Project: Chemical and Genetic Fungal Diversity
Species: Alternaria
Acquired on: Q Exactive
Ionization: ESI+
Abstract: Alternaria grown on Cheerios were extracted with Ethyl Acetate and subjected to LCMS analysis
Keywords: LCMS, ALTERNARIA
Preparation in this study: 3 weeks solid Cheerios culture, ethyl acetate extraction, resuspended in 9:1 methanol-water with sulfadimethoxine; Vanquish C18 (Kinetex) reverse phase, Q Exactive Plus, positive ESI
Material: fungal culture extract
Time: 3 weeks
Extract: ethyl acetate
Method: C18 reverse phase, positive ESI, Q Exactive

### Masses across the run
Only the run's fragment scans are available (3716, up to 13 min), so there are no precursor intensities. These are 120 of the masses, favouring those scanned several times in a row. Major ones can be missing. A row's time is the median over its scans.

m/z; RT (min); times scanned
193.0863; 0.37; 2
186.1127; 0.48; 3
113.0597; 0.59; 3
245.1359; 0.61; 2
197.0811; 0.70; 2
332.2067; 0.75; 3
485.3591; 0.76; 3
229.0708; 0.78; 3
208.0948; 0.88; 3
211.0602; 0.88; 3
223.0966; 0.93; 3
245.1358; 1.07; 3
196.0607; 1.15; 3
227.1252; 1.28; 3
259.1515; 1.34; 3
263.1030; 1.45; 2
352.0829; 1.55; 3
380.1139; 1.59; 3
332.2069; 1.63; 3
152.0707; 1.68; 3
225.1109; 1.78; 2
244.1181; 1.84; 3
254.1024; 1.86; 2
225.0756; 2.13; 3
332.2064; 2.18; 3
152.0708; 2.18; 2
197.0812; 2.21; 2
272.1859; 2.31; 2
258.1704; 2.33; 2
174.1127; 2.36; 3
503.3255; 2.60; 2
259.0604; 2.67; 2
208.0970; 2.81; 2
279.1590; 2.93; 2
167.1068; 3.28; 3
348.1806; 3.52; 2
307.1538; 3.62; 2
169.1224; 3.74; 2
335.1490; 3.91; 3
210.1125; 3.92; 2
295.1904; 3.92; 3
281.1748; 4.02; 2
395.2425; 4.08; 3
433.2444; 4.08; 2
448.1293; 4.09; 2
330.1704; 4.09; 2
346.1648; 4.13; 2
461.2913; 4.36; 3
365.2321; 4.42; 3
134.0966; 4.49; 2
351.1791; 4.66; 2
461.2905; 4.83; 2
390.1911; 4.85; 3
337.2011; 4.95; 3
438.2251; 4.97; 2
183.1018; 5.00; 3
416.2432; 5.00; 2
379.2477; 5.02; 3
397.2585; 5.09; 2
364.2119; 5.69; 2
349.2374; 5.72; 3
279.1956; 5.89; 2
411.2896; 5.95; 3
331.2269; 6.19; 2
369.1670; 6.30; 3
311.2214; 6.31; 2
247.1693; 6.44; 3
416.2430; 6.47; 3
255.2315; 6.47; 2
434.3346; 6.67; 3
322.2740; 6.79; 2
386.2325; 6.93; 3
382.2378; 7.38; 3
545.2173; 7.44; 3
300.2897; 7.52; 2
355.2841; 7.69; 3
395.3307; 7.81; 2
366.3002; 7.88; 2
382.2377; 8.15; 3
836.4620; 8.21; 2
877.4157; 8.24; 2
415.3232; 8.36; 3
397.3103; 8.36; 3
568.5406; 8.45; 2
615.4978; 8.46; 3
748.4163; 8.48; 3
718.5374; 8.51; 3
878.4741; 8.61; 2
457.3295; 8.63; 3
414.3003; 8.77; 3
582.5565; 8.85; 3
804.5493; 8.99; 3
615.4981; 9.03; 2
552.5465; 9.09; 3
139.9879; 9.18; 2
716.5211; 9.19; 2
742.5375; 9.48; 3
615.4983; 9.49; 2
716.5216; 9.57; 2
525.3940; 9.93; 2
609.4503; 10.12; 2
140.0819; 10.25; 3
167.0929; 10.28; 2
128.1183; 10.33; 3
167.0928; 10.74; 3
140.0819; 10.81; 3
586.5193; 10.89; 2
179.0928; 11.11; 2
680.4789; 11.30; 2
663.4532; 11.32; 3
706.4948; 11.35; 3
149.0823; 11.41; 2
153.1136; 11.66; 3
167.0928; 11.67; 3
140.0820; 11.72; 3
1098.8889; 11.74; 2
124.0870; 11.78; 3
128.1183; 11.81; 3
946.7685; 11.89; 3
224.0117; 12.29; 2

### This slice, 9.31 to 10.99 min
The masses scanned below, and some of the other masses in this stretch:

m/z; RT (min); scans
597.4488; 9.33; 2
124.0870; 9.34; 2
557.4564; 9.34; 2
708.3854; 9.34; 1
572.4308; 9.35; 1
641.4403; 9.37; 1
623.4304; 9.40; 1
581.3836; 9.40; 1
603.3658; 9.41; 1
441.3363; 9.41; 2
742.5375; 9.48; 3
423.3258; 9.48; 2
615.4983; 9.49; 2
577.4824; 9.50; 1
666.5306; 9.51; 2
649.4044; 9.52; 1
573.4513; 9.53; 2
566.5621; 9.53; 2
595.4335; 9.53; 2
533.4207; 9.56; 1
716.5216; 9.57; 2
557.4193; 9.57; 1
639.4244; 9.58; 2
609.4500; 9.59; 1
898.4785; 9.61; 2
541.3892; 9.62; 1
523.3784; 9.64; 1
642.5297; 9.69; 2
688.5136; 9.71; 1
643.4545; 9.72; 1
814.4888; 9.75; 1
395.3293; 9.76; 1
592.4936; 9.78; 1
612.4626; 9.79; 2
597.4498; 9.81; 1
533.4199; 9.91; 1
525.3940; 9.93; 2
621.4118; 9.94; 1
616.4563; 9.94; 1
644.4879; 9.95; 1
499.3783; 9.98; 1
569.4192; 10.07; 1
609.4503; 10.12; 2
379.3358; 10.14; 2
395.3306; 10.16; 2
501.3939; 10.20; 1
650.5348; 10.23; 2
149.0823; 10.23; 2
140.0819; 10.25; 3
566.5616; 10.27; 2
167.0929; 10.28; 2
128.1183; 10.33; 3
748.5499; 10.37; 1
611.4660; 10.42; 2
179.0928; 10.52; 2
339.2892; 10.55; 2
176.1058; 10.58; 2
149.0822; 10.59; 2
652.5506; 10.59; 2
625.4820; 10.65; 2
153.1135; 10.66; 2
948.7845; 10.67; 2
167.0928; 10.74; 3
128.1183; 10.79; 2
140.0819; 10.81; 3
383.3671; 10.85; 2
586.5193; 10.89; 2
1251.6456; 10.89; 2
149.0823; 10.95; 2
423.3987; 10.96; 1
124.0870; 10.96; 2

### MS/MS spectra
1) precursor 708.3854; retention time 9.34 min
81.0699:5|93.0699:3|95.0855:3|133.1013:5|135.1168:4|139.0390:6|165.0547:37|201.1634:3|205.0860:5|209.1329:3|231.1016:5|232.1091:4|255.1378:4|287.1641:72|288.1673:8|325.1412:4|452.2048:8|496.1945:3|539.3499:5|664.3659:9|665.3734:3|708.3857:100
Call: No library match. Ranked ion formulas (unconfirmed): C39H54N3O9+ 0.12. Low-mass fragments fit 139.0390 C7H7O3+, 135.1168 C10H15+, 81.0699 C6H9+.

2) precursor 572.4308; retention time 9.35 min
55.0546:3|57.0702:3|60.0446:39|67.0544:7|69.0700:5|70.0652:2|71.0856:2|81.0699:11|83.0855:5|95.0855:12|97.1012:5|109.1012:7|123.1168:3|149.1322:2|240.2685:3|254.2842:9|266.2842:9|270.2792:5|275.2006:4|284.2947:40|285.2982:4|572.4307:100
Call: Tentative composition C35H58NO5+.
Peaks:
  572.4307 = C35H58NO5+ (precursor)
  284.2947 = C18H38NO+
  275.2006 = C18H27O2+
  270.2792 = C17H36NO+
  266.2842 = C18H36N+
  254.2842 = C17H36N+
  240.2685 = C16H34N+
  149.1322 = C11H17+
  123.1168 = C9H15+
  109.1012 = C8H13+
  97.1012 = C7H13+
  95.0855 = C7H11+
  83.0855 = C6H11+
  81.0699 = C6H9+
  71.0856 = C5H11+
  70.0652 = C4H8N+
  69.0700 = C5H9+
  67.0544 = C5H7+
  60.0446 = C2H6NO+
  57.0702 = C4H9+
  55.0546 = C4H7+

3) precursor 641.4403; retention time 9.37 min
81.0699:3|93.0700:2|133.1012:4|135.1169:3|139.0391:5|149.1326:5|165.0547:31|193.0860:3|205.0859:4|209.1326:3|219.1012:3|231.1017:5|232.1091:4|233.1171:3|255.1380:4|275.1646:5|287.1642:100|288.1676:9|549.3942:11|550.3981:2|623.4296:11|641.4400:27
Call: C39H61O7+ fits the precursor's mass; [M+H]+ of C39H60O7. Structure not assigned.
Peaks:
  641.4400 = C39H61O7+ (precursor)
  623.4296 = C39H59O6+ (H2O lost)
  549.3942 = C36H53O4+ (C3H8O3 lost)
  287.1642 = C18H23O3+
  275.1646 = C17H23O3+
  231.1017 = C14H15O3+
  205.0859 = C12H13O3+
  165.0547 = C9H9O3+
  149.1326 = C11H17+
  139.0391 = C7H7O3+

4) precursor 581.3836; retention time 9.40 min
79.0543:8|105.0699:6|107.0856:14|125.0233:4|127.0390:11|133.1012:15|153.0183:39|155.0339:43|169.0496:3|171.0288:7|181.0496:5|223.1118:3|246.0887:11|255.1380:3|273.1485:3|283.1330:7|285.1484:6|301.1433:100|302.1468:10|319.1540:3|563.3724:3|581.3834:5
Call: Tentative composition C36H53O6+.
Peaks:
  581.3834 = C36H53O6+ (precursor)
  301.1433 = C18H21O4+
  285.1484 = C18H21O3+
  283.1330 = C18H19O3+
  246.0887 = C14H14O4+•
  181.0496 = C9H9O4+
  171.0288 = C7H7O5+
  155.0339 = C7H7O4+
  153.0183 = C7H5O4+
  127.0390 = C6H7O3+
  107.0856 = C8H11+
  105.0699 = C8H9+
  79.0543 = C6H7+

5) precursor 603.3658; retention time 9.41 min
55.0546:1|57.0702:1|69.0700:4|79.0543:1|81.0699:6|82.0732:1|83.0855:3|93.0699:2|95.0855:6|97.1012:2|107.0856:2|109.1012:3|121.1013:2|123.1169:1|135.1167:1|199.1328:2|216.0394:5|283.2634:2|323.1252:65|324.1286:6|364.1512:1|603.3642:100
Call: Ion C36H52NaO6+, likely [M+Na]+ of C36H52O6; structure open.
Peaks:
  603.3642 = C36H52NaO6+ (precursor)
  323.1252 = C18H20NaO4+
  109.1012 = C8H13+
  95.0855 = C7H11+
  83.0855 = C6H11+
  81.0699 = C6H9+
  69.0700 = C5H9+
Candidates for C36H52O6 [M+Na]+, with the chance of each:
  CCCCCC=CCC=CCCCCCCCC(=O)Oc1cc(OC)c2c(c1C=O)OC(C)(CC(=O)C=C(C)C)CC2 (0.04)
  CCCCCC=CCC=CCCCCCCCC(=O)Oc1cc(O)cc2c1C(=O)OC(C)CCCC(=O)CCCC=C2 (in silico) (0.04)
  CCCCCC=CCC=CCCCCCCCC(=O)Oc1cc(O)c2c(c1)C=CCCCC(=O)CCCC(C)OC2=O (in silico) (0.04)
  not listed (0.88)

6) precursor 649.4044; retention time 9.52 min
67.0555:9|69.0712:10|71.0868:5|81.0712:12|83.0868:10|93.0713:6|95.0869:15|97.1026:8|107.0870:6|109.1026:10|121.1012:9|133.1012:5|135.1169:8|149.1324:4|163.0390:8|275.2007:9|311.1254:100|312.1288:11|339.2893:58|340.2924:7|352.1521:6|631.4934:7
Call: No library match. No formula scored well. Low-mass fragments fit 135.1169 C10H15+.

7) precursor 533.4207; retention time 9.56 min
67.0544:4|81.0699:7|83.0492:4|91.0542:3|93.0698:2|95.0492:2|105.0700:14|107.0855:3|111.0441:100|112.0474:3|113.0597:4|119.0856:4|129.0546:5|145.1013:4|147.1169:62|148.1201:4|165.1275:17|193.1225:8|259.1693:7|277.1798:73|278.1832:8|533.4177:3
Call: Tentative composition C33H57O5+.
Peaks:
  533.4177 = C33H57O5+ (precursor)
  277.1798 = C17H25O3+
  259.1693 = C17H23O2+
  193.1225 = C12H17O2+
  165.1275 = C11H17O+
  129.0546 = C6H9O3+
  111.0441 = C6H7O2+
  105.0700 = C8H9+
  81.0699 = C6H9+

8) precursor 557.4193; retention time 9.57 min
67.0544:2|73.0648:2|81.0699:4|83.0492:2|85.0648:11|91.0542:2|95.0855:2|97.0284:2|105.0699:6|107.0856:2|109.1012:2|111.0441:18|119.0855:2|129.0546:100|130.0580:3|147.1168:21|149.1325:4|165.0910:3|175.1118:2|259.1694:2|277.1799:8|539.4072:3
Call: Tentative composition C35H57O5+.
Peaks:
  277.1799 = C17H25O3+
  129.0546 = C6H9O3+
  111.0441 = C6H7O2+
  105.0699 = C8H9+
  85.0648 = C5H9O+

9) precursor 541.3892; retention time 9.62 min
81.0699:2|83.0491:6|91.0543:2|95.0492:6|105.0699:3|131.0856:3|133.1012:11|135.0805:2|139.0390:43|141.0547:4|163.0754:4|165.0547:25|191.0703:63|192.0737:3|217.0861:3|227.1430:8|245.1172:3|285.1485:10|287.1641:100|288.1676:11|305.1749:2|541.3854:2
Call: Tentative composition C34H53O5+.
Peaks:
  541.3854 = C34H53O5+ (precursor)
  287.1641 = C18H23O3+
  285.1485 = C18H21O3+
  227.1430 = C16H19O+
  191.0703 = C11H11O3+
  165.0547 = C9H9O3+
  141.0547 = C7H9O3+
  139.0390 = C7H7O3+
  95.0492 = C6H7O+
  83.0491 = C5H7O+

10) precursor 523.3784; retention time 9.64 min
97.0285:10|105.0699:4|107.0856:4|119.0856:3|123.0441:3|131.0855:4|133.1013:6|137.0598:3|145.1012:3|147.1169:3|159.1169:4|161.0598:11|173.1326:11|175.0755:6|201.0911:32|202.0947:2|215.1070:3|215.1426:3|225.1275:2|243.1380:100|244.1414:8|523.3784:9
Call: Tentative composition C34H51O4+.
Peaks:
  523.3784 = C34H51O4+ (precursor)
  243.1380 = C16H19O2+
  201.0911 = C13H13O2+
  175.0755 = C11H11O2+
  173.1326 = C13H17+
  161.0598 = C10H9O2+
  159.1169 = C12H15+
  97.0285 = C5H5O2+

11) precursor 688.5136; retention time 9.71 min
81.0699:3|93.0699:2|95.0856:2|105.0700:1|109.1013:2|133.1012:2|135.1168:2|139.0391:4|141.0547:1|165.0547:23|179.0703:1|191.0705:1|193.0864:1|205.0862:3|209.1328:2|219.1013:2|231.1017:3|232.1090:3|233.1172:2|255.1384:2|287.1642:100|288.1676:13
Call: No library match. Ranked ion formulas (unconfirmed): C41H70NO7+ 0.53. If right, neutral C41H69NO7, [M+H]+. Assuming C41H70NO7+: fragments: 287.1642 C18H23O3+, 165.0547 C9H9O3+.

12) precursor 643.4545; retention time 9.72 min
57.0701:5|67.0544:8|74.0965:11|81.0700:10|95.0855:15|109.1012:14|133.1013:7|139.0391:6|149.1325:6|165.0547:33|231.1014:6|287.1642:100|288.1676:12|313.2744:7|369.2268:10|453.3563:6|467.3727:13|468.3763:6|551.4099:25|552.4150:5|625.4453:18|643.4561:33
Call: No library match. No formula scored well. Mass differences fit H2O to 625.4453. Low-mass fragments fit 149.1325 C11H17+, 139.0391 C7H7O3+, 109.1012 C8H13+, 95.0855 C7H11+, 81.0700 C6H9+, 74.0965 C4H12N+, 67.0544 C5H7+, 57.0701 C4H9+.

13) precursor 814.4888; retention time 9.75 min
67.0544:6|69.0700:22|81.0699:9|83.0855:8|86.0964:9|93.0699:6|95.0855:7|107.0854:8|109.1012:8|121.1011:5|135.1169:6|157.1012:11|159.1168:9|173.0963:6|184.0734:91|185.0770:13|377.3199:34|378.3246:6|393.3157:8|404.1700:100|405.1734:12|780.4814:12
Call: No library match. No formula scored well. Low-mass fragments fit 159.1168 C12H15+, 157.1012 C12H13+, 135.1169 C10H15+, 109.1012 C8H13+, 107.0854 C8H11+, 95.0855 C7H11+, 93.0699 C7H9+, 86.0964 C5H12N+, 83.0855 C6H11+, 81.0699 C6H9+, 69.0700 C5H9+, 67.0544 C5H7+.

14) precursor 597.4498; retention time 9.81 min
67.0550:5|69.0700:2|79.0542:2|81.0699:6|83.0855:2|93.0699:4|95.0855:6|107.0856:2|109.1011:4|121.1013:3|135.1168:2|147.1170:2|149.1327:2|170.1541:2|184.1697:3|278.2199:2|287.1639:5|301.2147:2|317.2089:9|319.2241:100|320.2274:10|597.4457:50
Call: Tentative composition C36H62NaO5+. This scan alone may not settle the call.
Peaks:
  597.4457 = C36H62NaO5+ (precursor)
  319.2241 = C18H32NaO3+
  317.2089 = C18H30NaO3+
  287.1639 = C18H23O3+
  95.0855 = C7H11+
  93.0699 = C7H9+
  81.0699 = C6H9+
  67.0550 = C5H7+

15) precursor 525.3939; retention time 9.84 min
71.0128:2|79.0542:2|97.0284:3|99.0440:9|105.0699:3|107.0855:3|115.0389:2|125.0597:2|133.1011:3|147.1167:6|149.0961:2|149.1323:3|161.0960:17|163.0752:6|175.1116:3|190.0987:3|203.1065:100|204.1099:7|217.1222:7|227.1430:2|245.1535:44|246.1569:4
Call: Composition C34H53O4+; not identified further.
Peaks:
  245.1535 = C16H21O2+
  217.1222 = C14H17O2+
  203.1065 = C13H15O2+
  163.0752 = C10H11O2+
  161.0960 = C11H13O+
  99.0440 = C5H7O2+

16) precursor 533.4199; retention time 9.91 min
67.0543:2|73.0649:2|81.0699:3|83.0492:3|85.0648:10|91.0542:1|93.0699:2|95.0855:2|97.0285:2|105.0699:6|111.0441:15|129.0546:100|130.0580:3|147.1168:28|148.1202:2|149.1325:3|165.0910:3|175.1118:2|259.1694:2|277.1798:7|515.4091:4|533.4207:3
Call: Tentative composition C33H57O5+.
Peaks:
  533.4207 = C33H57O5+ (precursor)
  277.1798 = C17H25O3+
  129.0546 = C6H9O3+
  111.0441 = C6H7O2+
  105.0699 = C8H9+
  85.0648 = C5H9O+

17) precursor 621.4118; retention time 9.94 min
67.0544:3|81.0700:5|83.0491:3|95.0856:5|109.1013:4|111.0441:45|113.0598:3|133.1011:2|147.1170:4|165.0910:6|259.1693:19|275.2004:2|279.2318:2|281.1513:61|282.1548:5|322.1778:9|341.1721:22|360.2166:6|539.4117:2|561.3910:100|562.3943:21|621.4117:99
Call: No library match. No formula scored well. Mass differences fit C2H4O2 to 561.3910. Low-mass fragments fit 111.0441 C6H7O2+, 95.0856 C7H11+.

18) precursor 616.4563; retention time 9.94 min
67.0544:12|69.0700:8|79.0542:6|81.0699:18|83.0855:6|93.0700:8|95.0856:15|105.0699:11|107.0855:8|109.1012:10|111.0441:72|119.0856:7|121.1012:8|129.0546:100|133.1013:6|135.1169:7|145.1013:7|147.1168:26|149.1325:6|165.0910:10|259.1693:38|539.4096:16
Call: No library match. Ranked ion formulas (unconfirmed): C37H62NO6+ 0.76. Assuming C37H62NO6+: assigned ions: 539.4096 C35H55O4+, 259.1693 C17H23O2+, 165.0910 C10H13O2+, 149.1325 C11H17+, 145.1013 C11H13+, 135.1169 C10H15+, 129.0546 C6H9O3+, 119.0856 C9H11+, 111.0441 C6H7O2+, 109.1012 C8H13+, 107.0855 C8H11+, 105.0699 C8H9+, 95.0856 C7H11+, 93.0700 C7H9+, 83.0855 C6H11+, 81.0699 C6H9+, 79.0542 C6H7+, 69.0700 C5H9+, 67.0544 C5H7+.

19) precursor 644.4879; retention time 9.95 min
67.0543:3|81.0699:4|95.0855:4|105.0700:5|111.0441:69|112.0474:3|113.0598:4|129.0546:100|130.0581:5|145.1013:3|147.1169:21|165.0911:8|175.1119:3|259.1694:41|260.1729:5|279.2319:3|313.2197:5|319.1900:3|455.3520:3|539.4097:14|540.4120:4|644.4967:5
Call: Tentative composition C39H66NO6+.
Peaks:
  539.4097 = C35H55O4+
  259.1694 = C17H23O2+
  165.0911 = C10H13O2+
  129.0546 = C6H9O3+
  111.0441 = C6H7O2+
  105.0700 = C8H9+
  81.0699 = C6H9+

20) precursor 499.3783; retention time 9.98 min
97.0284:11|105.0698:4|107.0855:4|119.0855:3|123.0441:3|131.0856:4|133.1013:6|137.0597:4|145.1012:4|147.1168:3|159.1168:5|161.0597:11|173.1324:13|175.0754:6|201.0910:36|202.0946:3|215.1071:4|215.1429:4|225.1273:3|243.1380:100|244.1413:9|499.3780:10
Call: Composition C32H51O4+; not identified further.
Peaks:
  499.3780 = C32H51O4+ (precursor)
  243.1380 = C16H19O2+
  201.0910 = C13H13O2+
  175.0754 = C11H11O2+
  173.1324 = C13H17+
  161.0597 = C10H9O2+
  159.1168 = C12H15+
  131.0856 = C10H11+
  105.0698 = C8H9+
  97.0284 = C5H5O2+

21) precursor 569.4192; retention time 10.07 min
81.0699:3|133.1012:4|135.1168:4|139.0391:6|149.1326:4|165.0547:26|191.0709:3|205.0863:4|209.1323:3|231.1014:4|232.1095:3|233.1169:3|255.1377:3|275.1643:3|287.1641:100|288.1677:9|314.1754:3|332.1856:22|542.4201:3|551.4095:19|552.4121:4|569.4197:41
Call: Composition C36H57O5+; not identified further.
Peaks:
  569.4197 = C36H57O5+ (precursor)
  551.4095 = C36H55O4+ (H2O lost)
  287.1641 = C18H23O3+
  205.0863 = C12H13O3+
  165.0547 = C9H9O3+
  149.1326 = C11H17+
  139.0391 = C7H7O3+

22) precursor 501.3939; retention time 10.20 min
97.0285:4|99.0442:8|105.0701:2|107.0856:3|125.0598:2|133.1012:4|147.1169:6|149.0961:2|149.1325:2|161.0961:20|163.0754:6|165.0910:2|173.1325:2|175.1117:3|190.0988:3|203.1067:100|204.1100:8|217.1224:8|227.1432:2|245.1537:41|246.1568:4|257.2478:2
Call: Composition C32H53O4+; not identified further.
Peaks:
  245.1537 = C16H21O2+
  217.1224 = C14H17O2+
  203.1067 = C13H15O2+
  163.0754 = C10H11O2+
  161.0961 = C11H13O+
  99.0442 = C5H7O2+

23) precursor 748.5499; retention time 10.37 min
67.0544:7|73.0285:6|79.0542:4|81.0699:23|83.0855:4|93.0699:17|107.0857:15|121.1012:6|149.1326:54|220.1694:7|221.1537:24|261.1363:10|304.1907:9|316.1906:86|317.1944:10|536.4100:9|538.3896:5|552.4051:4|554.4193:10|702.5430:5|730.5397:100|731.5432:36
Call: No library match. No formula scored well. Mass differences fit H2O to 730.5397. Low-mass fragments fit 149.1326 C11H17+, 107.0857 C8H11+, 93.0699 C7H9+, 81.0699 C6H9+, 73.0285 C3H5O2+, 67.0544 C5H7+.

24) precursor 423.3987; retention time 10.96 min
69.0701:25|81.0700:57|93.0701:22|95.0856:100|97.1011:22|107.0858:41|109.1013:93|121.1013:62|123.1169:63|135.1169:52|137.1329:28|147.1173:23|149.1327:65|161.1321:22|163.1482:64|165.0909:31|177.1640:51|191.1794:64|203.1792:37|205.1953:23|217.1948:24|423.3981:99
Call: Composition C31H51+; not identified further.
Peaks:
  423.3981 = C31H51+ (precursor)
  217.1948 = C16H25+
  205.1953 = C15H25+
  203.1792 = C15H23+
  191.1794 = C14H23+
  177.1640 = C13H21+
  163.1482 = C12H19+
  161.1321 = C12H17+
  149.1327 = C11H17+
  137.1329 = C10H17+
  135.1169 = C10H15+
  123.1169 = C9H15+
  109.1013 = C8H13+
  107.0858 = C8H11+
  97.1011 = C7H13+
  95.0856 = C7H11+
  93.0701 = C7H9+
  81.0700 = C6H9+
  69.0701 = C5H9+

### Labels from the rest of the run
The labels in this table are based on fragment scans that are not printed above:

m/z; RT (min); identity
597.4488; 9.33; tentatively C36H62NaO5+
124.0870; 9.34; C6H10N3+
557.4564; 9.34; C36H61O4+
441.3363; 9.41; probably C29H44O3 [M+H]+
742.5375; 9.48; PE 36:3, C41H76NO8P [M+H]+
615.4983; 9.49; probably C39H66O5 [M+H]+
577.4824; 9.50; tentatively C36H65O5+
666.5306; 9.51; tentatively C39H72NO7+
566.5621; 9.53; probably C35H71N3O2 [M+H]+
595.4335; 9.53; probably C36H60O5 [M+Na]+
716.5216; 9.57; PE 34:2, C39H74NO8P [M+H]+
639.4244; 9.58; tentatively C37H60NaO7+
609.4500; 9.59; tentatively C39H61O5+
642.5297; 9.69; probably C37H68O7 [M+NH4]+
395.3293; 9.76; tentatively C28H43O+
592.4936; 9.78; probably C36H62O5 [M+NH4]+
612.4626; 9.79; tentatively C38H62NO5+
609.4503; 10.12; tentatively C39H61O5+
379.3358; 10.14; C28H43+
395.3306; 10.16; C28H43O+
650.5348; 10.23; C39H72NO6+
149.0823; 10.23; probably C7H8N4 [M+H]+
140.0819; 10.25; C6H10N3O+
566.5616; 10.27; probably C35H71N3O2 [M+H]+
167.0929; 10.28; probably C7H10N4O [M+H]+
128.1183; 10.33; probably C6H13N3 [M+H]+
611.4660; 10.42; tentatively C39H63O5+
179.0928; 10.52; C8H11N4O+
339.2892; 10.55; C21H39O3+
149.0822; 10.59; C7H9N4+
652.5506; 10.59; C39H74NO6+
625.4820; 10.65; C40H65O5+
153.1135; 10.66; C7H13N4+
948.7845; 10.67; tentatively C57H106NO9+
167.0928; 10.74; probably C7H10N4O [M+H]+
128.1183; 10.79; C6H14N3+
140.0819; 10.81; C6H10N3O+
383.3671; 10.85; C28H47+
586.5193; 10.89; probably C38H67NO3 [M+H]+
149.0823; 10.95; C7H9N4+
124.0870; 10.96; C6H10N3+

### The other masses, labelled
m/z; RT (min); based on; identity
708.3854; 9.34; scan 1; unlabelled
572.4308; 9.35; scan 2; tentatively C35H58NO5+
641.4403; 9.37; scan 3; probably C39H60O7 [M+H]+
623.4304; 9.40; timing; probably [M+H-H2O]+ of the molecule that gives 641.4403 (C39H60O7)
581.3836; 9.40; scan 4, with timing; probably [M+H]+ of the molecule that gives 603.3658 (C36H52O6)
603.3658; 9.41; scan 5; probably C36H52O6 [M+Na]+
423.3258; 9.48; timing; probably [M+H-H2O]+ of the molecule that gives 441.3363 (C29H44O3)
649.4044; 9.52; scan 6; unlabelled
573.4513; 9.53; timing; probably [M+H]+ of the molecule that gives 595.4335 (C36H60O5)
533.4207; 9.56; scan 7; tentatively C33H57O5+
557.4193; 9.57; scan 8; tentatively C35H57O5+
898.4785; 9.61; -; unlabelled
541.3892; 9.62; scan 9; tentatively C34H53O5+
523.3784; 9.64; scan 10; tentatively C34H51O4+
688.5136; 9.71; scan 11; unlabelled
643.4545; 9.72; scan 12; unlabelled
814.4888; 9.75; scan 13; unlabelled
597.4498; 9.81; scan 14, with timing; probably [M+Na]+ of the molecule that gives 592.4936 (C36H62O5)
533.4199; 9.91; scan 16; tentatively C33H57O5+
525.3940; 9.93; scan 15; C34H53O4+
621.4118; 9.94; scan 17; unlabelled
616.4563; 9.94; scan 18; unlabelled
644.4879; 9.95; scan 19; tentatively C39H66NO6+
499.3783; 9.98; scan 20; C32H51O4+
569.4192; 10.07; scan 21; C36H57O5+
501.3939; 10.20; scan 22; C32H53O4+
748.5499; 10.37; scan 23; unlabelled
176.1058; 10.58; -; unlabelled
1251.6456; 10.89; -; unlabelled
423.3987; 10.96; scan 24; C31H51+

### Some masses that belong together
- At 9.37 min, 2 masses probably come from one molecule, C39H60O7: 641.4403 [M+H]+ and 623.4304 [M+H-H2O]+.
- At 9.41 min, 2 masses probably come from one molecule, C36H52O6: 603.3658 [M+Na]+ and 581.3836 [M+H]+.
- At 9.41 min, 2 masses probably come from one molecule, C29H44O3: 441.3363 [M+H]+ and 423.3258 [M+H-H2O]+.
- At 9.53 min, 2 masses probably come from one molecule, C36H60O5: 595.4335 [M+Na]+ and 573.4513 [M+H]+.
- At 9.78 min, 2 masses probably come from one molecule, C36H62O5: 592.4936 [M+NH4]+ and 597.4498 [M+Na]+.